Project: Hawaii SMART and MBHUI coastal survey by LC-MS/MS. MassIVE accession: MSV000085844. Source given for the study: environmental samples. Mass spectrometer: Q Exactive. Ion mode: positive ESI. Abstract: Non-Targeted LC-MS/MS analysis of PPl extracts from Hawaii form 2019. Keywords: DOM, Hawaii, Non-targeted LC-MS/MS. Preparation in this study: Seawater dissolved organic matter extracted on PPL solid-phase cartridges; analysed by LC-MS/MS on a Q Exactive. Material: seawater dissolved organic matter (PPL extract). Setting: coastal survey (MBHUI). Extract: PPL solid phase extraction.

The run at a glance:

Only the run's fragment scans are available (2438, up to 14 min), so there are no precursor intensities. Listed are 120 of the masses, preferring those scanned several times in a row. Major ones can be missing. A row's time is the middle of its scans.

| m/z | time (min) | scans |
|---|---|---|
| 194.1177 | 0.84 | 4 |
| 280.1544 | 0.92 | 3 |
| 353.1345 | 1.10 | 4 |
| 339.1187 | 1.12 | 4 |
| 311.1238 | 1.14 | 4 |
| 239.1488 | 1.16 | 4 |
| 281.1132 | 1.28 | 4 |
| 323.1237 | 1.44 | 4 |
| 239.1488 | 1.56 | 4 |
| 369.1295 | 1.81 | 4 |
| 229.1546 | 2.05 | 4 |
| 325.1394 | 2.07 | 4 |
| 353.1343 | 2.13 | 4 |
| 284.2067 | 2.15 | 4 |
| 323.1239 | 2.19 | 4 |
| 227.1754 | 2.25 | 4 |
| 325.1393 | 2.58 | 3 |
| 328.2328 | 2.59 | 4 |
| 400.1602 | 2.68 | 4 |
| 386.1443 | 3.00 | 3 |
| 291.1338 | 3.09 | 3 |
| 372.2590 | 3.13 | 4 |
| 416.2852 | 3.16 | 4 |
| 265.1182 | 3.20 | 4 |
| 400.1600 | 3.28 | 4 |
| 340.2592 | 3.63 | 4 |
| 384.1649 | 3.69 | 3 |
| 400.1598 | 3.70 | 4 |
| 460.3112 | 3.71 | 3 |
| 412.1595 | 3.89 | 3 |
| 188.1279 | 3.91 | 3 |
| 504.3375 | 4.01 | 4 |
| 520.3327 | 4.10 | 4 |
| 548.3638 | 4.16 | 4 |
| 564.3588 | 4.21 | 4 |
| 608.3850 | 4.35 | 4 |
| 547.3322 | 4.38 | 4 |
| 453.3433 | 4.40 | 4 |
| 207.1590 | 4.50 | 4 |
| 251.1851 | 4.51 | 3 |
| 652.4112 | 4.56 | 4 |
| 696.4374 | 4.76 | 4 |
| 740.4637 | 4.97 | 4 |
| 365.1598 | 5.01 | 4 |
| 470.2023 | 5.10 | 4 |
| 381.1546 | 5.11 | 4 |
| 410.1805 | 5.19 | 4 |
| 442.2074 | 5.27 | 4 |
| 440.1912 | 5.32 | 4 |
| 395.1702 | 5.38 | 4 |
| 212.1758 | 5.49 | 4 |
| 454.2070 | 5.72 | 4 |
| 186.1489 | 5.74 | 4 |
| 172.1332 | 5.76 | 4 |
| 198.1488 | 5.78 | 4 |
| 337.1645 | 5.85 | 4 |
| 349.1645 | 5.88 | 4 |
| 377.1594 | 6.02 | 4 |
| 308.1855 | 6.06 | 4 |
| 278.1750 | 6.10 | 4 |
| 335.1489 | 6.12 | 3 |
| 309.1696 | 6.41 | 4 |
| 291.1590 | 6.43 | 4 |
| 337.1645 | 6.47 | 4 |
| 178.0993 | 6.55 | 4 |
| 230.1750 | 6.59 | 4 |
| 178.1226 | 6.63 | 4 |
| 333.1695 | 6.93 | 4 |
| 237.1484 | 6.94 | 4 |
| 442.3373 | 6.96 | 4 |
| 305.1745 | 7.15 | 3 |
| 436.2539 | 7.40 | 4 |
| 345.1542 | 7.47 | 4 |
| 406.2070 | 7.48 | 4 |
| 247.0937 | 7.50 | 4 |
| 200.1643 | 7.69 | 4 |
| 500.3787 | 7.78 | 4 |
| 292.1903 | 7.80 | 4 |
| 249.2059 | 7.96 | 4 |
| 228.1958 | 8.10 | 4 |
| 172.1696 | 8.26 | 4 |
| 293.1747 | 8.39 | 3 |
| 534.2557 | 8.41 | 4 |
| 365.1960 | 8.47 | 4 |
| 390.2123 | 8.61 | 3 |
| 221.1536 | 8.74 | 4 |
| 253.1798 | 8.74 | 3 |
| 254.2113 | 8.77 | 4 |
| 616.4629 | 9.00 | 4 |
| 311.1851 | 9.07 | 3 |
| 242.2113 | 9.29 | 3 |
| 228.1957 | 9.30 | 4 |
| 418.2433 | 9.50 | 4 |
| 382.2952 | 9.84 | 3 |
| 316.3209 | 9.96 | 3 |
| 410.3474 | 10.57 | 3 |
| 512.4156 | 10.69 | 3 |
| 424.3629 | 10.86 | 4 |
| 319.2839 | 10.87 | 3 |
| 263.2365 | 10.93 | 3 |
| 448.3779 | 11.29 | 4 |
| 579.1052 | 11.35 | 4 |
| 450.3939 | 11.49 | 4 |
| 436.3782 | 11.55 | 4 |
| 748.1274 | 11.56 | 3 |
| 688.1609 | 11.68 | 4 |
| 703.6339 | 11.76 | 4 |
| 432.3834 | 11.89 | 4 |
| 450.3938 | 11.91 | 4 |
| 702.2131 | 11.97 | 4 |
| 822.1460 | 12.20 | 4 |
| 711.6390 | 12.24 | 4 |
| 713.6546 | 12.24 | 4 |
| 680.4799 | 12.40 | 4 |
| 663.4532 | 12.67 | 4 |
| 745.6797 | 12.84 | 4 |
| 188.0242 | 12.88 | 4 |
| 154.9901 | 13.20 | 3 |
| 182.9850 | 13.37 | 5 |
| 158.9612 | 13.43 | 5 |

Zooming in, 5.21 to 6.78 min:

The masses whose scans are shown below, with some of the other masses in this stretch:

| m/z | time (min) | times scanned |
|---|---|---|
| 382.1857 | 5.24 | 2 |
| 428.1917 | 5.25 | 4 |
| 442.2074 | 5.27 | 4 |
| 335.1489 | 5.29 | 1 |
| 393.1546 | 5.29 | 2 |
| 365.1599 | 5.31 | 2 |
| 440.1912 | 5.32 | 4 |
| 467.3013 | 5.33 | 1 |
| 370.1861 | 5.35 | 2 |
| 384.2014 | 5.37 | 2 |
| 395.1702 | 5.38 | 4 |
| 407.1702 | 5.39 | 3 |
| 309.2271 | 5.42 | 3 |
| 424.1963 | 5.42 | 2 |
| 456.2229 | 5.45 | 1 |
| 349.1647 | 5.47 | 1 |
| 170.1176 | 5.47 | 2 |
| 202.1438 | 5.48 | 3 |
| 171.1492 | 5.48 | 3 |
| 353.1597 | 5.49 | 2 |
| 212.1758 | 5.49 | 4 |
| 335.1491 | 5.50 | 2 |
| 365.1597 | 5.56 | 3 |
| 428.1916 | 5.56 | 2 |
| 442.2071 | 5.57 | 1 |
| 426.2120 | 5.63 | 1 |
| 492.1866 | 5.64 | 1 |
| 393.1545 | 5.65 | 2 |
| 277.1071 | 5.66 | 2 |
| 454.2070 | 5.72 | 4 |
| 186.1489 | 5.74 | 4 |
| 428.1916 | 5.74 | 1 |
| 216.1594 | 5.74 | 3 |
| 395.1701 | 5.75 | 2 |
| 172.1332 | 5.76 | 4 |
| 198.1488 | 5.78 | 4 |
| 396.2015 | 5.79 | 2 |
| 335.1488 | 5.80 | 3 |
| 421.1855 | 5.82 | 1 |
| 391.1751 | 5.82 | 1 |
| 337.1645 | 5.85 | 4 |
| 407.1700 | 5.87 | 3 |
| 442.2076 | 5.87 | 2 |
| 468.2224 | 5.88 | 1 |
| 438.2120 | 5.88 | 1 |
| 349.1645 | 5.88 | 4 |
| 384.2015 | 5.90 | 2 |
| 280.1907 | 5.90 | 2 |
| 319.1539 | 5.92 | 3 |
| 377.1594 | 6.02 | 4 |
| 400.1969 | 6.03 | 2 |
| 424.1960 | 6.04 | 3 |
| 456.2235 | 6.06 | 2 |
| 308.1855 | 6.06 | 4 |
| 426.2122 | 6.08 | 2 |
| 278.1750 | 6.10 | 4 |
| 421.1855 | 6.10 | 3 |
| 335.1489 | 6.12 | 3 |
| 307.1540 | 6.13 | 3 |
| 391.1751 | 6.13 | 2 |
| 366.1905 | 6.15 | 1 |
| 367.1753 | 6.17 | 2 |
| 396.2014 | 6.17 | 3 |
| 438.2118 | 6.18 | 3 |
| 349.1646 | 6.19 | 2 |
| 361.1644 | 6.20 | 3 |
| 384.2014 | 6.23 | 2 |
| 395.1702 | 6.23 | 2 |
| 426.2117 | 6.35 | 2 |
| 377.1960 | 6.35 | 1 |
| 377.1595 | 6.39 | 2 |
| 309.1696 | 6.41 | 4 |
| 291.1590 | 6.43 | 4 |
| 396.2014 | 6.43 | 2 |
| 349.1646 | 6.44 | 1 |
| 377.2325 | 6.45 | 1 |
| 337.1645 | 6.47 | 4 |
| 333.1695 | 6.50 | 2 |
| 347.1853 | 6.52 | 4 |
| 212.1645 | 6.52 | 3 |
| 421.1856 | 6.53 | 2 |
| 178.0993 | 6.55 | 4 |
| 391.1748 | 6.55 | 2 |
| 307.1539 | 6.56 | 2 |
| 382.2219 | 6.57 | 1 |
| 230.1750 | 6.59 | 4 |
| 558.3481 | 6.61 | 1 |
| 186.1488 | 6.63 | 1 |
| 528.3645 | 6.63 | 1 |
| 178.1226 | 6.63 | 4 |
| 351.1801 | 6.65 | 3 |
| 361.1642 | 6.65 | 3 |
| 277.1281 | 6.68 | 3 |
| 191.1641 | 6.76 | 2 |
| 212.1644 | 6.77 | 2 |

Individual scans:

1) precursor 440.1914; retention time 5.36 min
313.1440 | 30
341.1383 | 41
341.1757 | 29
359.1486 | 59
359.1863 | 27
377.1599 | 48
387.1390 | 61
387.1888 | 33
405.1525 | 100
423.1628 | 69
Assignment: Ion formula C21H30NO9+; adduct and structure open.
Assigned peaks: 387.1888 C18H29NO8+• | 377.1599 C20H25O7+ (CH5NO2 lost) | 359.1486 C20H23O6+ | 341.1383 C20H21O5+ | 313.1440 C19H21O4+

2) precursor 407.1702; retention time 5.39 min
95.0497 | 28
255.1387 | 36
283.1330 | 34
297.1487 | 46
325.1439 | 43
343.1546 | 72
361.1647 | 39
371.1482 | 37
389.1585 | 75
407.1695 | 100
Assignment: C21H27O8+; most likely C21H26O8 as [M+H]+. No structure assigned.
Assigned peaks: 407.1695 C21H27O8+ (precursor) | 361.1647 C20H25O6+ (CH2O2 lost) | 343.1546 C20H23O5+ (CH2O2 + H2O lost) | 325.1439 C20H21O4+ | 297.1487 C19H21O3+ | 283.1330 C18H19O3+ | 255.1387 C17H19O2+ | 95.0497 C6H7O+

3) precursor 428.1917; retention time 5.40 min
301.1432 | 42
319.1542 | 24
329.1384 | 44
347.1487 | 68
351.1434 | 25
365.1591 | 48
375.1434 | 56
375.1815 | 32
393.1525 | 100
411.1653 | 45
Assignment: C20H30NO9+; most likely C20H26O9 as [M+NH4]+. No structure assigned.
Assigned peaks: 411.1653 C20H27O9+ (NH3 lost) | 375.1434 C20H23O7+ (2 H2O + NH3 lost) | 365.1591 C19H25O7+ (CH5NO2 lost) | 351.1434 C18H23O7+ (C2H7NO2 lost) | 347.1487 C19H23O6+ | 329.1384 C19H21O5+ | 319.1542 C18H23O5+ | 301.1432 C18H21O4+

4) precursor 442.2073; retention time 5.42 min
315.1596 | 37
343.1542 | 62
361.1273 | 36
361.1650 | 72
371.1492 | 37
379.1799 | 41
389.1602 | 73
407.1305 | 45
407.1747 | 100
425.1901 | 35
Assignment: C21H32NO9+; most likely C21H28O9 as [M+NH4]+. No structure assigned.
Assigned peaks: 389.1602 C21H25O7+ (2 H2O + NH3 lost) | 371.1492 C21H23O6+ | 361.1650 C20H25O6+ | 343.1542 C20H23O5+ | 315.1596 C19H23O4+

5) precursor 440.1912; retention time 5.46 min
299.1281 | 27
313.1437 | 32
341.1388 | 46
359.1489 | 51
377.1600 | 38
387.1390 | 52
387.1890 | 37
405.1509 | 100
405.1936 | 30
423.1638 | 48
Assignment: Ion formula C21H30NO9+; adduct and structure open.
Assigned peaks: 387.1890 C18H29NO8+• | 377.1600 C20H25O7+ (CH5NO2 lost) | 359.1489 C20H23O6+ | 341.1388 C20H21O5+ | 313.1437 C19H21O4+ | 299.1281 C18H19O4+

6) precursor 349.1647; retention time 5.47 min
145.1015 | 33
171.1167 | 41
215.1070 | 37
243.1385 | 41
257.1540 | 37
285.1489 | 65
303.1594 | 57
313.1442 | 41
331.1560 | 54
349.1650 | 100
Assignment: C19H25O6+; most likely C19H24O6 as [M+H]+. No structure assigned.
Assigned peaks: 349.1650 C19H25O6+ (precursor) | 313.1442 C19H21O4+ (2 H2O lost) | 303.1594 C18H23O4+ (CH2O2 lost) | 285.1489 C18H21O3+ (CH2O2 + H2O lost) | 257.1540 C17H21O2+ (C2H4O4 lost) | 243.1385 C16H19O2+ | 215.1070 C14H15O2+ | 171.1167 C13H15+ | 145.1015 C11H13+

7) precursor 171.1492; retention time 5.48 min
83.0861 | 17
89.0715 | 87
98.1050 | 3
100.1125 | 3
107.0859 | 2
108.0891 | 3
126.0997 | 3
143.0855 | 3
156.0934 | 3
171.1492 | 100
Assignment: C9H19N2O+; most likely C9H18N2O as [M+H]+. No structure assigned.
Assigned peaks: 171.1492 C9H19N2O+ (precursor) | 89.0715 C3H9N2O+ (C6H10 lost) | 83.0861 C6H11+ (C3H8N2O lost)
Ranked candidates for C9H18N2O [M+H]+: 0.24 3-Cyclohexyl-1,1-dimethylurea, CN(C)C(=O)NC1CCCCC1 | 0.05 1-Cyclohexyl-3-ethylurea, CCNC(=O)NC1CCCCC1 | 0.71 none of these

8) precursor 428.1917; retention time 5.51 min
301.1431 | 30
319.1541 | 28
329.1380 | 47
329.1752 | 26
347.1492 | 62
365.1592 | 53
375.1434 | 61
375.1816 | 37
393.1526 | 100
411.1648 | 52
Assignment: Ion formula C20H30NO9+; adduct and structure open.
Assigned peaks: 411.1648 C20H27O9+ (NH3 lost) | 375.1434 C20H23O7+ (2 H2O + NH3 lost) | 365.1592 C19H25O7+ (CH5NO2 lost) | 347.1492 C19H23O6+ | 329.1380 C19H21O5+ | 319.1541 C18H23O5+ | 301.1431 C18H21O4+

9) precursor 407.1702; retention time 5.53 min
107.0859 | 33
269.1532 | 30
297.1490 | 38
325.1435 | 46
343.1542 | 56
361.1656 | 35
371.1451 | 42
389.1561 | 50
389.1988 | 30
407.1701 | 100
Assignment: C21H27O8+; most likely C21H26O8 as [M+H]+. No structure assigned.
Assigned peaks: 407.1701 C21H27O8+ (precursor) | 361.1656 C20H25O6+ (CH2O2 lost) | 343.1542 C20H23O5+ (CH2O2 + H2O lost) | 325.1435 C20H21O4+ | 297.1490 C19H21O3+ | 107.0859 C8H11+

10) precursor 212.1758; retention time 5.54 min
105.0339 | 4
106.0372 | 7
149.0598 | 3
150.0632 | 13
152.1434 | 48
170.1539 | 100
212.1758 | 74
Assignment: C11H22N3O+; most likely C11H21N3O as [M+H]+. No structure assigned.
Assigned peaks: 212.1758 C11H22N3O+ (precursor) | 170.1539 C10H20NO+ (CH2N2 lost) | 152.1434 C10H18N+ (CH4N2O lost)

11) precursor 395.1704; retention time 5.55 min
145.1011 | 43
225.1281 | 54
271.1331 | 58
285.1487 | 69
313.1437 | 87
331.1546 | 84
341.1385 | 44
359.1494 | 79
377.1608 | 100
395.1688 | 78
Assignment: C20H27O8+; most likely C20H26O8 as [M+H]+. No structure assigned.
Assigned peaks: 395.1688 C20H27O8+ (precursor) | 377.1608 C20H25O7+ (H2O lost) | 359.1494 C20H23O6+ (2 H2O lost) | 341.1385 C20H21O5+ (3 H2O lost) | 331.1546 C19H23O5+ (CH2O2 + H2O lost) | 313.1437 C19H21O4+ | 285.1487 C18H21O3+ | 271.1331 C17H19O3+ | 225.1281 C16H17O+ | 145.1011 C11H13+

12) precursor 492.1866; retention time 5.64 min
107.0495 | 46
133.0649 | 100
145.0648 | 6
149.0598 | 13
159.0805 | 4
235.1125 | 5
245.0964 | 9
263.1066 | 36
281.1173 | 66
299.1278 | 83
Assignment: Tentatively Enterolactone 3''-glucuronide, O=C1OCC(Cc2cccc(OC3OC(C(=O)O)C(O)C(O)C3O)c2)C1Cc1cccc(O)c1 or a related isomer (C24H26O10, [M+NH4]+). Likely class: Lignan glycosides.
Assigned peaks: 299.1278 C18H19O4+ | 281.1173 C18H17O3+ | 263.1066 C18H15O2+ | 245.0964 C18H13O+ | 235.1125 C17H15O+ | 159.0805 C11H11O+ | 149.0598 C9H9O2+ | 145.0648 C10H9O+ | 133.0649 C9H9O+ | 107.0495 C7H7O+
Ranked candidates for C24H26O10 [M+NH4]+: 0.26 Enterolactone 3''-glucuronide, O=C1OCC(Cc2cccc(OC3OC(C(=O)O)C(O)C(O)C3O)c2)C1Cc1cccc(O)c1 | 0.24 Enterolactone 3'-glucuronide, O=C1OCC(Cc2cccc(O)c2)C1Cc1cccc(OC2OC(C(=O)O)C(O)C(O)C2O)c1 | 0.50 none of these

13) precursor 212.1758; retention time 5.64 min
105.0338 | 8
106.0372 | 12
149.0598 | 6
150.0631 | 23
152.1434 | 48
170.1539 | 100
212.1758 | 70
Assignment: C11H22N3O+; most likely C11H21N3O as [M+H]+. No structure assigned. This scan alone may not settle the call.
Assigned peaks: 212.1758 C11H22N3O+ (precursor) | 170.1539 C10H20NO+ (CH2N2 lost) | 152.1434 C10H18N+ (CH4N2O lost) | 105.0338 C7H5O+

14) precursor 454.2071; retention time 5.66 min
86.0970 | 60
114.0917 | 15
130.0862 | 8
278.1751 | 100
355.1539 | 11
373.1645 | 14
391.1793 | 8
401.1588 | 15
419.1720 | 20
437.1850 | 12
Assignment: Best ion formula, uncertain: C22H32NO9+.
Assigned peaks: 419.1720 C22H27O8+ (H2O + NH3 lost) | 373.1645 C21H25O6+ | 355.1539 C21H23O5+ | 278.1751 C16H24NO3+ | 130.0862 C6H12NO2+ | 114.0917 C6H12NO+ | 86.0970 C5H12N+

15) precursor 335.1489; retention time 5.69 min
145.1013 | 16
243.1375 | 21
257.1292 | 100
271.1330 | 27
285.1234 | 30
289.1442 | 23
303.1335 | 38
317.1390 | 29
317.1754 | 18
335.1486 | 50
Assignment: C18H23O6+; most likely C18H22O6 as [M+H]+. No structure assigned.
Assigned peaks: 335.1486 C18H23O6+ (precursor) | 317.1390 C18H21O5+ (H2O lost) | 289.1442 C17H21O4+ (CH2O2 lost) | 271.1330 C17H19O3+ (CH2O2 + H2O lost) | 243.1375 C16H19O2+ (C2H4O4 lost) | 145.1013 C11H13+

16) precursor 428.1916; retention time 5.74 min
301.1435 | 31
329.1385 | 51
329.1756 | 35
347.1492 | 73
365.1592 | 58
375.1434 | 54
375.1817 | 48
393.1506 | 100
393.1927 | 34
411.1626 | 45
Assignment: Ion formula C20H30NO9+; adduct and structure open.
Assigned peaks: 375.1434 C20H23O7+ (2 H2O + NH3 lost) | 365.1592 C19H25O7+ (CH5NO2 lost) | 347.1492 C19H23O6+ | 329.1385 C19H21O5+ | 301.1435 C18H21O4+

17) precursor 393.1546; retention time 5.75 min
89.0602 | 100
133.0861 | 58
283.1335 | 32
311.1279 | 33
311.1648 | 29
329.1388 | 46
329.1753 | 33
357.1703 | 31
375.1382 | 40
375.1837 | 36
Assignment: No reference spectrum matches. Formula candidates: C20H25O8+ 0.83. If right, neutral C20H24O8, [M+H]+. Assuming C20H25O8+: fragment formulas: 329.1388 C19H21O5+, 311.1279 C19H19O4+, 283.1335 C18H19O3+, 133.0861 C6H13O3+, 89.0602 C4H9O2+. Neutral losses: CH2O2 + H2O to 329.1388.

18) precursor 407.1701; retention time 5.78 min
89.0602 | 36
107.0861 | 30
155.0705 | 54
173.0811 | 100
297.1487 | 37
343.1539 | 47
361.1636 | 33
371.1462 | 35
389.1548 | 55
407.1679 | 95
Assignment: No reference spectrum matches. Formula: undetermined. Neutral losses: CH2O2 + H2O to 343.1539. Low-mass fragments fit 173.0811 C8H13O4+, 155.0705 C8H11O3+, 107.0861 C8H11+, 89.0602 C4H9O2+. Possible markers: 89.0602 (polyethylene glycol unit).

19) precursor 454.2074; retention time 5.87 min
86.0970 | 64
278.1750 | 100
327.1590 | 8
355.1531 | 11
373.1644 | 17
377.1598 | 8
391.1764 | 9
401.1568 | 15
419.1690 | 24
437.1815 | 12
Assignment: Best ion formula, uncertain: C22H32NO9+.
Assigned peaks: 437.1815 C22H29O9+ (NH3 lost) | 391.1764 C21H27O7+ (CH5NO2 lost) | 377.1598 C20H25O7+ (C2H7NO2 lost) | 373.1644 C21H25O6+ | 327.1590 C20H23O4+ | 278.1750 C16H24NO3+ | 86.0970 C5H12N+

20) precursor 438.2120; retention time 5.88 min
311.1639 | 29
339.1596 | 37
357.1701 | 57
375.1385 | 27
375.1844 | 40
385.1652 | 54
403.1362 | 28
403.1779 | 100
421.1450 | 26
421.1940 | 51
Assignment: C22H32NO8+; most likely C22H28O8 as [M+NH4]+. No structure assigned.
Assigned peaks: 385.1652 C22H25O6+ (2 H2O + NH3 lost) | 357.1701 C21H25O5+ | 339.1596 C21H23O4+ | 311.1639 C20H23O3+

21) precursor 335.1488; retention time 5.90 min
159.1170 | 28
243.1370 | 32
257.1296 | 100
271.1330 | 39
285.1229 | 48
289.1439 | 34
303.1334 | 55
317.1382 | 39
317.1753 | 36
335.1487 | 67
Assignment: Ion formula C18H23O6+; adduct and structure open.
Assigned peaks: 335.1487 C18H23O6+ (precursor) | 317.1382 C18H21O5+ (H2O lost) | 289.1439 C17H21O4+ (CH2O2 lost) | 271.1330 C17H19O3+ (CH2O2 + H2O lost) | 159.1170 C12H15+

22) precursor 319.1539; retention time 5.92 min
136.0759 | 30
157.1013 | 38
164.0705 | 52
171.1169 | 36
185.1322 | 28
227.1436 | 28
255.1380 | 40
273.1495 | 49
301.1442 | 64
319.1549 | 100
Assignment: C18H23O5+; most likely C18H22O5 as [M+H]+. No structure assigned.
Assigned peaks: 319.1549 C18H23O5+ (precursor) | 301.1442 C18H21O4+ (H2O lost) | 273.1495 C17H21O3+ (CH2O2 lost) | 255.1380 C17H19O2+ (CH2O2 + H2O lost) | 227.1436 C16H19O+ (C2H4O4 lost) | 185.1322 C14H17+ | 171.1169 C13H15+ | 157.1013 C12H13+

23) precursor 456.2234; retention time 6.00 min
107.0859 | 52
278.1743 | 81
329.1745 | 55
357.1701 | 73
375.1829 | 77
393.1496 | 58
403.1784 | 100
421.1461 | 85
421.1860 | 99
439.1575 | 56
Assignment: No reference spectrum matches. Formula: undetermined. Low-mass fragments fit 107.0859 C8H11+.

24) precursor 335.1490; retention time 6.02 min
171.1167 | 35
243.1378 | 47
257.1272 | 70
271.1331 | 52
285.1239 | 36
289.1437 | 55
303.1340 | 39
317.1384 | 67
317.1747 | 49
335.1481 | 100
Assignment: C18H23O6+; most likely C18H22O6 as [M+H]+. No structure assigned.
Assigned peaks: 335.1481 C18H23O6+ (precursor) | 317.1384 C18H21O5+ (H2O lost) | 289.1437 C17H21O4+ (CH2O2 lost) | 271.1331 C17H19O3+ (CH2O2 + H2O lost) | 243.1378 C16H19O2+ (C2H4O4 lost) | 171.1167 C13H15+

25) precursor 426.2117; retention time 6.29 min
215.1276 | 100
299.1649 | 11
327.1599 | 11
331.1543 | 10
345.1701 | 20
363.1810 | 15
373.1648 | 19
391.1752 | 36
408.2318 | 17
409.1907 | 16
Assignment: C21H32NO8+; most likely C21H28O8 as [M+NH4]+. No structure assigned.
Assigned peaks: 391.1752 C21H27O7+ (H2O + NH3 lost) | 373.1648 C21H25O6+ (2 H2O + NH3 lost) | 363.1810 C20H27O6+ (CH5NO2 lost) | 345.1701 C20H25O5+ | 331.1543 C19H23O5+ | 327.1599 C20H23O4+ | 299.1649 C19H23O3+ | 215.1276 C11H19O4+

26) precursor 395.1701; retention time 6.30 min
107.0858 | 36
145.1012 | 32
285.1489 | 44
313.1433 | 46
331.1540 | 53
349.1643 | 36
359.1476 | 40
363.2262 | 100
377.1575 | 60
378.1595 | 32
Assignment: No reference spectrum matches. Formula: undetermined. Neutral losses: CH2O2 + H2O to 331.1540. Low-mass fragments fit 145.1012 C11H13+, 107.0858 C8H11+.

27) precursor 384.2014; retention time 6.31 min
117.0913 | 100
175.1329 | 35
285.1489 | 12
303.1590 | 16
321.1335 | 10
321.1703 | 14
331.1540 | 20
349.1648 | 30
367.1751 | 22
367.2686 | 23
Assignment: C19H30NO7+; most likely C19H26O7 as [M+NH4]+. No structure assigned.
Assigned peaks: 367.1751 C19H27O7+ (NH3 lost) | 349.1648 C19H25O6+ (H2O + NH3 lost) | 331.1540 C19H23O5+ (2 H2O + NH3 lost) | 321.1703 C18H25O5+ (CH5NO2 lost) | 321.1335 C17H21O6+ | 303.1590 C18H23O4+ | 285.1489 C18H21O3+ | 175.1329 C9H19O3+ | 117.0913 C6H13O2+

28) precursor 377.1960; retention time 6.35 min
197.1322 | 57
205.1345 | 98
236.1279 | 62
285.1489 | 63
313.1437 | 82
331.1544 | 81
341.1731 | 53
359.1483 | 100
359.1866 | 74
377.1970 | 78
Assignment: C21H29O6+; most likely C21H28O6 as [M+H]+. No structure assigned.
Assigned peaks: 377.1970 C21H29O6+ (precursor) | 359.1866 C21H27O5+ (H2O lost) | 331.1544 C19H23O5+ (C2H6O lost) | 313.1437 C19H21O4+ | 285.1489 C18H21O3+ (C3H8O3 lost) | 197.1322 C15H17+
Ranked candidates for C21H28O6 [M+H]+: 0.20 18-Oxocortisol, CC12CCC(=O)C=C1CCC1C2C(O)CC2(C=O)C1CCC2(O)C(=O)CO | 0.80 none of these

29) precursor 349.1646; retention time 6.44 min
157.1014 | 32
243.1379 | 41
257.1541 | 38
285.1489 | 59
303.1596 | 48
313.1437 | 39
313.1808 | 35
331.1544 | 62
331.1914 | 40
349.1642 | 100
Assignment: Ion formula C19H25O6+; adduct and structure open.
Assigned peaks: 349.1642 C19H25O6+ (precursor) | 331.1544 C19H23O5+ (H2O lost) | 313.1437 C19H21O4+ (2 H2O lost) | 303.1596 C18H23O4+ (CH2O2 lost) | 285.1489 C18H21O3+ (CH2O2 + H2O lost) | 257.1541 C17H21O2+ (C2H4O4 lost) | 243.1379 C16H19O2+ | 157.1014 C12H13+

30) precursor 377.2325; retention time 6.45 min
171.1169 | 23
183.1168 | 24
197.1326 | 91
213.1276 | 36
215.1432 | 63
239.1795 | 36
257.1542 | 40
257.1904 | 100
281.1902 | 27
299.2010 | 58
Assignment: Ion formula C22H33O5+; adduct and structure open.
Assigned peaks: 299.2010 C20H27O2+ (C2H6O3 lost) | 281.1902 C20H25O+ | 257.1904 C18H25O+ | 257.1542 C17H21O2+ | 239.1795 C18H23+ | 215.1432 C15H19O+ | 213.1276 C15H17O+ | 197.1326 C15H17+ | 183.1168 C14H15+ | 171.1169 C13H15+

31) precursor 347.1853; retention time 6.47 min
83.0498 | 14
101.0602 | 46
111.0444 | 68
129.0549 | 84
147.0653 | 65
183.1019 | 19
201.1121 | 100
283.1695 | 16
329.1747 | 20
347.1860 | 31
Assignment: Ion formula C20H27O5+; adduct and structure open.
Assigned peaks: 347.1860 C20H27O5+ (precursor) | 329.1747 C20H25O4+ (H2O lost) | 283.1695 C19H23O2+ (CH2O2 + H2O lost) | 201.1121 C10H17O4+ | 183.1019 C10H15O3+ | 147.0653 C6H11O4+ | 129.0549 C6H9O3+ | 111.0444 C6H7O2+ | 101.0602 C5H9O2+ | 83.0498 C5H7O+

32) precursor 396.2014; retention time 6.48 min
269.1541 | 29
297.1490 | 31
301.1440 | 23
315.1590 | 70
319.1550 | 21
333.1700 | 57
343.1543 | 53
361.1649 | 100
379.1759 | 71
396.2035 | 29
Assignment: C20H30NO7+; most likely C20H26O7 as [M+NH4]+. No structure assigned.
Assigned peaks: 396.2035 C20H30NO7+ (precursor) | 379.1759 C20H27O7+ (NH3 lost) | 361.1649 C20H25O6+ (H2O + NH3 lost) | 343.1543 C20H23O5+ (2 H2O + NH3 lost) | 333.1700 C19H25O5+ (CH5NO2 lost) | 319.1550 C18H23O5+ (C2H7NO2 lost) | 315.1590 C19H23O4+ | 301.1440 C18H21O4+ | 297.1490 C19H21O3+ | 269.1541 C18H21O2+

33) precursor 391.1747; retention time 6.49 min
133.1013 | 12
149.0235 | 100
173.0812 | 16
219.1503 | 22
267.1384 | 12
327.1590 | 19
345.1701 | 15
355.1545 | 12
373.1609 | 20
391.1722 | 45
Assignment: C21H27O7+; most likely C21H26O7 as [M+H]+. No structure assigned.
Assigned peaks: 391.1722 C21H27O7+ (precursor) | 355.1545 C21H23O5+ (2 H2O lost) | 345.1701 C20H25O5+ (CH2O2 lost) | 327.1590 C20H23O4+ (CH2O2 + H2O lost) | 267.1384 C18H19O2+ | 173.0812 C8H13O4+ | 149.0235 C8H5O3+ | 133.1013 C10H13+
Ranked candidates for C21H26O7 [M+H]+: 0.34 Salvinorin B, COC(=O)C1CC(O)C(=O)C2C1(C)CCC1C(=O)OC(c3ccoc3)CC12C | 0.66 none of these

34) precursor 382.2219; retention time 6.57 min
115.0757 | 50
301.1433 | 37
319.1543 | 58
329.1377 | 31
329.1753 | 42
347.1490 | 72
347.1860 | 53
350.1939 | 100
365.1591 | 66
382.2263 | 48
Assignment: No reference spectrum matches. Formula: undetermined. Neutral losses: H2O + NH3 to 347.1860. Low-mass fragments fit 115.0757 C6H11O2+.

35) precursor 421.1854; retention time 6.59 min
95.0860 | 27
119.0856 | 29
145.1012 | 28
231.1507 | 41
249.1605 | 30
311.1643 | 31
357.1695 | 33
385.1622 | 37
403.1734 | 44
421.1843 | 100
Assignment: Best ion formula, uncertain: C22H29O8+.
Assigned peaks: 421.1843 C22H29O8+ (precursor) | 357.1695 C21H25O5+ (CH2O2 + H2O lost) | 311.1643 C20H23O3+ | 145.1012 C11H13+ | 119.0856 C9H11+ | 95.0860 C7H11+

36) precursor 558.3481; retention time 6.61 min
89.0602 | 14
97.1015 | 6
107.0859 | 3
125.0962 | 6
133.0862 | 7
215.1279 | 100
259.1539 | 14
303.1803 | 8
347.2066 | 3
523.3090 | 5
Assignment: C25H52NO12+; most likely C25H48O12 as [M+NH4]+. No structure assigned.
Assigned peaks: 303.1803 C15H27O6+ | 259.1539 C13H23O5+ | 215.1279 C11H19O4+ | 133.0862 C6H13O3+ | 125.0962 C8H13O+ | 97.1015 C7H13+ | 89.0602 C4H9O2+
Ranked candidates for C25H48O12 [M+NH4]+: 0.13 O=C(O)CCCCCCCC(=O)OCCOCCOCCOCCOCCOCCOCCOCCO (in silico) | 0.09 O=C(CCCCCCCC(=O)OCCOCCOCCOCCO)OCCOCCOCCOCCO (in silico) | 0.78 none of these

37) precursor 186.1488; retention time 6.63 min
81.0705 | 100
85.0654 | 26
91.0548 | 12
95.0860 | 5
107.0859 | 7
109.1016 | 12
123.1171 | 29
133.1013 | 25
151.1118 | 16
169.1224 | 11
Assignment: Ion formula C10H20NO2+; adduct and structure open.
Assigned peaks: 169.1224 C10H17O2+ (NH3 lost) | 151.1118 C10H15O+ (H2O + NH3 lost) | 133.1013 C10H13+ (2 H2O + NH3 lost) | 123.1171 C9H15+ (CH5NO2 lost) | 109.1016 C8H13+ (C2H7NO2 lost) | 107.0859 C8H11+ | 95.0860 C7H11+ (C3H9NO2 lost) | 91.0548 C7H7+ | 85.0654 C5H9O+ | 81.0705 C6H9+

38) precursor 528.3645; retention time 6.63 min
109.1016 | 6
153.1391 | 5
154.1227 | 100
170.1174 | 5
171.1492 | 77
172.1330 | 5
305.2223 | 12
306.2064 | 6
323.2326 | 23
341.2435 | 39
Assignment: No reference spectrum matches. Formula: undetermined. Low-mass fragments fit 171.1492 C9H19N2O+, 154.1227 C9H16NO+, 109.1016 C8H13+.

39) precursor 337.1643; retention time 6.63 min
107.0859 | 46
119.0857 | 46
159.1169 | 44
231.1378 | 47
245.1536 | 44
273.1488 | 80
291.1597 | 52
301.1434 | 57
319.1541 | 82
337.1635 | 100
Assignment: C18H25O6+; most likely C18H24O6 as [M+H]+. No structure assigned.
Assigned peaks: 337.1635 C18H25O6+ (precursor) | 319.1541 C18H23O5+ (H2O lost) | 301.1434 C18H21O4+ (2 H2O lost) | 291.1597 C17H23O4+ (CH2O2 lost) | 273.1488 C17H21O3+ (CH2O2 + H2O lost) | 245.1536 C16H21O2+ (C2H4O4 lost) | 231.1378 C15H19O2+ | 159.1169 C12H15+ | 119.0857 C9H11+ | 107.0859 C8H11+

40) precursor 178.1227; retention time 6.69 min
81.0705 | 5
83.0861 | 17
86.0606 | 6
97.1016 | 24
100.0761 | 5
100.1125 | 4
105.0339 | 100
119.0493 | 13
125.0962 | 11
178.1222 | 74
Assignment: Ion formula C11H16NO+; adduct and structure open.
Assigned peaks: 178.1222 C11H16NO+ (precursor) | 125.0962 C8H13O+ (C3H3N lost) | 119.0493 C8H7O+ (C3H9N lost) | 105.0339 C7H5O+ (C4H11N lost) | 100.0761 C5H10NO+ (C6H6 lost) | 97.1016 C7H13+ (C4H3NO lost) | 86.0606 C4H8NO+ (C7H8 lost) | 83.0861 C6H11+ (C5H5NO lost) | 81.0705 C6H9+ (C5H7NO lost)

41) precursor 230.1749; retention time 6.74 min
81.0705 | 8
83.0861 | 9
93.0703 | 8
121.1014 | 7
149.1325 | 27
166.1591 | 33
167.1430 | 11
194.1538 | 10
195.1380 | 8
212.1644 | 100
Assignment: C12H24NO3+; most likely C12H23NO3 as [M+H]+. No structure assigned. Likely class: Fatty Acyls.
Assigned peaks: 212.1644 C12H22NO2+ (H2O lost) | 195.1380 C12H19O2+ (H2O + NH3 lost) | 194.1538 C12H20NO+ (2 H2O lost) | 167.1430 C11H19O+ (CH5NO2 lost) | 166.1591 C11H20N+ (CH2O2 + H2O lost) | 149.1325 C11H17+ | 121.1014 C9H13+ | 93.0703 C7H9+ | 83.0861 C6H11+ | 81.0705 C6H9+
Ranked candidates for C12H23NO3 [M+H]+: 0.21 12-amino-12-oxododecanoic acid, NC(=O)CCCCCCCCCCC(=O)O (in silico) | 0.79 none of these

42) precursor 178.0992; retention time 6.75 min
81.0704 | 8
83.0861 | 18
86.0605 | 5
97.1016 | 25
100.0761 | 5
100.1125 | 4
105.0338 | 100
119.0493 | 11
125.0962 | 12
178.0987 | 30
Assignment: Tentatively 8-chlorooctanamide, NC(=O)CCCCCCCCl (C8H16ClNO, [M+H]+).
Assigned peaks: 178.0987 C8H17ClNO+ (precursor) | 100.1125 C6H14N+ (C2H3ClO lost) | 100.0761 C5H10NO+ (C3H7Cl lost) | 97.1016 C7H13+ (CH4ClNO lost) | 86.0605 C4H8NO+ (C4H9Cl lost) | 83.0861 C6H11+ (C2H6ClNO lost) | 81.0704 C6H9+
Ranked candidates for C8H16ClNO [M+H]+: 0.57 8-chlorooctanamide, NC(=O)CCCCCCCCl | 0.43 none of these

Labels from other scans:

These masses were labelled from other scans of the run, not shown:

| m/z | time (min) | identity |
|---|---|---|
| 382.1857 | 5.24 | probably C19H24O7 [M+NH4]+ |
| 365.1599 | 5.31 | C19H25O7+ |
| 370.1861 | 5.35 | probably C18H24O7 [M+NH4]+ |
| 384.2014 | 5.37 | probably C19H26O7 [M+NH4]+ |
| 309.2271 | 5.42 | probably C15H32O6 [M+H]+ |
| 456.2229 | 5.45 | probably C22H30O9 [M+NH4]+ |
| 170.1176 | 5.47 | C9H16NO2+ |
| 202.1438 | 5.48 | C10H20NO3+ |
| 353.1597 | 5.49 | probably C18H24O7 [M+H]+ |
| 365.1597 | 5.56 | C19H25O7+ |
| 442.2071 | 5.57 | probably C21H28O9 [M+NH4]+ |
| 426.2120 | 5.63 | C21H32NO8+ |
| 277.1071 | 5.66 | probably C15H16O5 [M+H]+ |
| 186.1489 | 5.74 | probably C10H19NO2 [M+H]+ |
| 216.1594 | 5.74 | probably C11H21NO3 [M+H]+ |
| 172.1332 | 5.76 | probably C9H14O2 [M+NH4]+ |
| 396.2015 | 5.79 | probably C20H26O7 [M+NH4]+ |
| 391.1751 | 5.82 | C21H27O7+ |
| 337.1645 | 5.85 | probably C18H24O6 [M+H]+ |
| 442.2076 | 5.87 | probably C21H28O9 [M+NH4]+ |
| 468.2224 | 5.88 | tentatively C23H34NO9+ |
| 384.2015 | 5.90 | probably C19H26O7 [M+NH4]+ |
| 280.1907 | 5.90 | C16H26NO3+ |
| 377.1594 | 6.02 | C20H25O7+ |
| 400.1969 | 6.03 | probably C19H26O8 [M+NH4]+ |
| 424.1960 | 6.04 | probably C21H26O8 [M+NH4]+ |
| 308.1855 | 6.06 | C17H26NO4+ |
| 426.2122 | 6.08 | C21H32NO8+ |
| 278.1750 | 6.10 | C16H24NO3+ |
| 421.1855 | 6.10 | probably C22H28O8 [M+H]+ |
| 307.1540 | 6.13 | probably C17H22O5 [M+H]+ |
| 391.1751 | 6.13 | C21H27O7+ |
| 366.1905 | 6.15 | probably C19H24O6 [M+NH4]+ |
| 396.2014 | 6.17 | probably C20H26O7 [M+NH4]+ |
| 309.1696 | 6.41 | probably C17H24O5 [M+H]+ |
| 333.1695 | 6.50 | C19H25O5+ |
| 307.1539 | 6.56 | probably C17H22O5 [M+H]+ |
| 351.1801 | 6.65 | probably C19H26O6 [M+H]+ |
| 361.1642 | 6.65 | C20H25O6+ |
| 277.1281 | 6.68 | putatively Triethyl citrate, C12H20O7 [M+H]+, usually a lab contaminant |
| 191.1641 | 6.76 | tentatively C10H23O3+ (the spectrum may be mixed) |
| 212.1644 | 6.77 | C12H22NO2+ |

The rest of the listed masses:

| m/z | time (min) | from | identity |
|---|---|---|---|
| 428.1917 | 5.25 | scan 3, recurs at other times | probably C20H26O9 [M+NH4]+ (perhaps background, or a peak's tail) |
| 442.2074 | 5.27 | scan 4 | probably C21H28O9 [M+NH4]+ |
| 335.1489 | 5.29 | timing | probably [M+H-H2O]+ of the molecule that gives 370.1861 (C18H24O7) |
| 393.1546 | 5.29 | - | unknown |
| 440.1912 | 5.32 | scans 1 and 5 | C21H30NO9+ |
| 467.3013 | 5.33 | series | likely a PEG-type polymer or detergent, one of a series 44.026 Da apart in neutral mass |
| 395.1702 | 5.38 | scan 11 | probably C20H26O8 [M+H]+ |
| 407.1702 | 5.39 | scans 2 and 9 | probably C21H26O8 [M+H]+ |
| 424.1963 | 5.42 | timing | probably [M+NH4]+ of the molecule that gives 407.1702 (C21H26O8) |
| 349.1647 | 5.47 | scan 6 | probably C19H24O6 [M+H]+ |
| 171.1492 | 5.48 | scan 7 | probably C9H18N2O [M+H]+ |
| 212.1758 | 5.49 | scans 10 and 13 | probably C11H21N3O [M+H]+ |
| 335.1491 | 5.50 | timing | probably [M+H-H2O]+ of the molecule that gives 353.1597 (C18H24O7) |
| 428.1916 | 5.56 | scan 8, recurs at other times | C20H30NO9+ (perhaps background, or a peak's tail) |
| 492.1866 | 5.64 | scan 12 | tentatively Enterolactone 3''-glucuronide or an isomer, C24H26O10 [M+NH4]+ |
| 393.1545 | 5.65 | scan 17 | unknown |
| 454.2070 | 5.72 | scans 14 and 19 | tentatively C22H32NO9+ |
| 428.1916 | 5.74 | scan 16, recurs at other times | C20H30NO9+ (perhaps background, or a peak's tail) |
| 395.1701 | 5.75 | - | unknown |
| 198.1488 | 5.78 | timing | probably [M+H-H2O]+ of the molecule that gives 216.1594 (C11H21NO3) |
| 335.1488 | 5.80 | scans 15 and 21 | probably C18H22O6 [M+H]+ |
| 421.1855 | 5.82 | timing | probably [M+H]+ of the molecule that gives 438.2120 (C22H28O8) |
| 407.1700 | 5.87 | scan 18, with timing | probably [M+H-H2O]+ of the molecule that gives 442.2076 (C21H28O9) |
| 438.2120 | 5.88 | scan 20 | probably C22H28O8 [M+NH4]+ |
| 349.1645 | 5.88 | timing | probably [M+H-H2O]+ of the molecule that gives 384.2015 (C19H26O7) |
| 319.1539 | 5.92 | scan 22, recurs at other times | probably C18H22O5 [M+H]+ (perhaps background, or a peak's tail) |
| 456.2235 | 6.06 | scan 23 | unknown |
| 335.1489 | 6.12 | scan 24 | probably C18H22O6 [M+H]+ |
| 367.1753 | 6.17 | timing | probably [M+H]+ of the molecule that gives 384.2014 (C19H26O7) |
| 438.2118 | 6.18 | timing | probably [M+NH4]+ of the molecule that gives 421.1855 (C22H28O8) |
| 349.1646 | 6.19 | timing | probably [M+H-H2O]+ of the molecule that gives 384.2014 (C19H26O7) |
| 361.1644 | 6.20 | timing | probably [M+H-H2O]+ of the molecule that gives 396.2014 (C20H26O7) |
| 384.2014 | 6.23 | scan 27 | probably C19H26O7 [M+NH4]+ |
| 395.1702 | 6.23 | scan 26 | unknown |
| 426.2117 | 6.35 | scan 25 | probably C21H28O8 [M+NH4]+ |
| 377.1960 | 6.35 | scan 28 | probably C21H28O6 [M+H]+ |
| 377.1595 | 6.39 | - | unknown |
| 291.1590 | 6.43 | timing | probably [M+H-H2O]+ of the molecule that gives 309.1696 (C17H24O5) |
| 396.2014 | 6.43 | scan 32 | probably C20H26O7 [M+NH4]+ |
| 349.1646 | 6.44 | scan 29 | C19H25O6+ |
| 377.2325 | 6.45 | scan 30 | C22H33O5+ |
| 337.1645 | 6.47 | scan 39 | probably C18H24O6 [M+H]+ |
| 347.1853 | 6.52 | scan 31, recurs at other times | C20H27O5+ (perhaps background, or a peak's tail) |
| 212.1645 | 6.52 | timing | probably [M+H-H2O]+ of the molecule that gives 230.1750 (C12H23NO3) |
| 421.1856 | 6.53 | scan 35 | tentatively C22H29O8+ |
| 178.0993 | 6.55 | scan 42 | tentatively 8-chlorooctanamide, C8H16ClNO [M+H]+ |
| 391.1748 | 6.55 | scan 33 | probably C21H26O7 [M+H]+ |
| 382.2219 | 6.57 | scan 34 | unknown |
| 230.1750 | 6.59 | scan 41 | probably C12H23NO3 [M+H]+ |
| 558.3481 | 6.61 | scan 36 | probably C25H48O12 [M+NH4]+ |
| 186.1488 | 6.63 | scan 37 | C10H20NO2+ |
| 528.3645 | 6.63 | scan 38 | unknown |
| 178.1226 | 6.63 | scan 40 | C11H16NO+ |

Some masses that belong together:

- At 5.35 min, 2 masses probably come from one molecule, C18H24O7: 370.1861 [M+NH4]+ and 335.1489 [M+H-H2O]+.
- At 5.39 min, 2 masses probably come from one molecule, C21H26O8: 407.1702 [M+H]+ and 424.1963 [M+NH4]+.
- At 5.49 min, 2 masses probably come from one molecule, C18H24O7: 353.1597 [M+H]+ and 335.1491 [M+H-H2O]+.
- At 5.74 min, 2 masses probably come from one molecule, C11H21NO3: 216.1594 [M+H]+ and 198.1488 [M+H-H2O]+.
- At 5.87 min, 2 masses probably come from one molecule, C21H28O9: 442.2076 [M+NH4]+ and 407.1700 [M+H-H2O]+.
- At 5.88 min, 2 masses probably come from one molecule, C22H28O8: 438.2120 [M+NH4]+ and 421.1855 [M+H]+.
- At 5.90 min, 2 masses probably come from one molecule, C19H26O7: 384.2015 [M+NH4]+ and 349.1645 [M+H-H2O]+.
- At 6.10 min, 2 masses probably come from one molecule, C22H28O8: 421.1855 [M+H]+ and 438.2118 [M+NH4]+.
- At 6.17 min, 2 masses probably come from one molecule, C20H26O7: 396.2014 [M+NH4]+ and 361.1644 [M+H-H2O]+.
- At 6.23 min, 3 masses probably come from one molecule, C19H26O7: 384.2014 [M+NH4]+, 367.1753 [M+H]+ and 349.1646 [M+H-H2O]+.
- At 6.41 min, 2 masses probably come from one molecule, C17H24O5: 309.1696 [M+H]+ and 291.1590 [M+H-H2O]+.
- At 6.59 min, 2 masses probably come from one molecule, C12H23NO3: 230.1750 [M+H]+ and 212.1645 [M+H-H2O]+.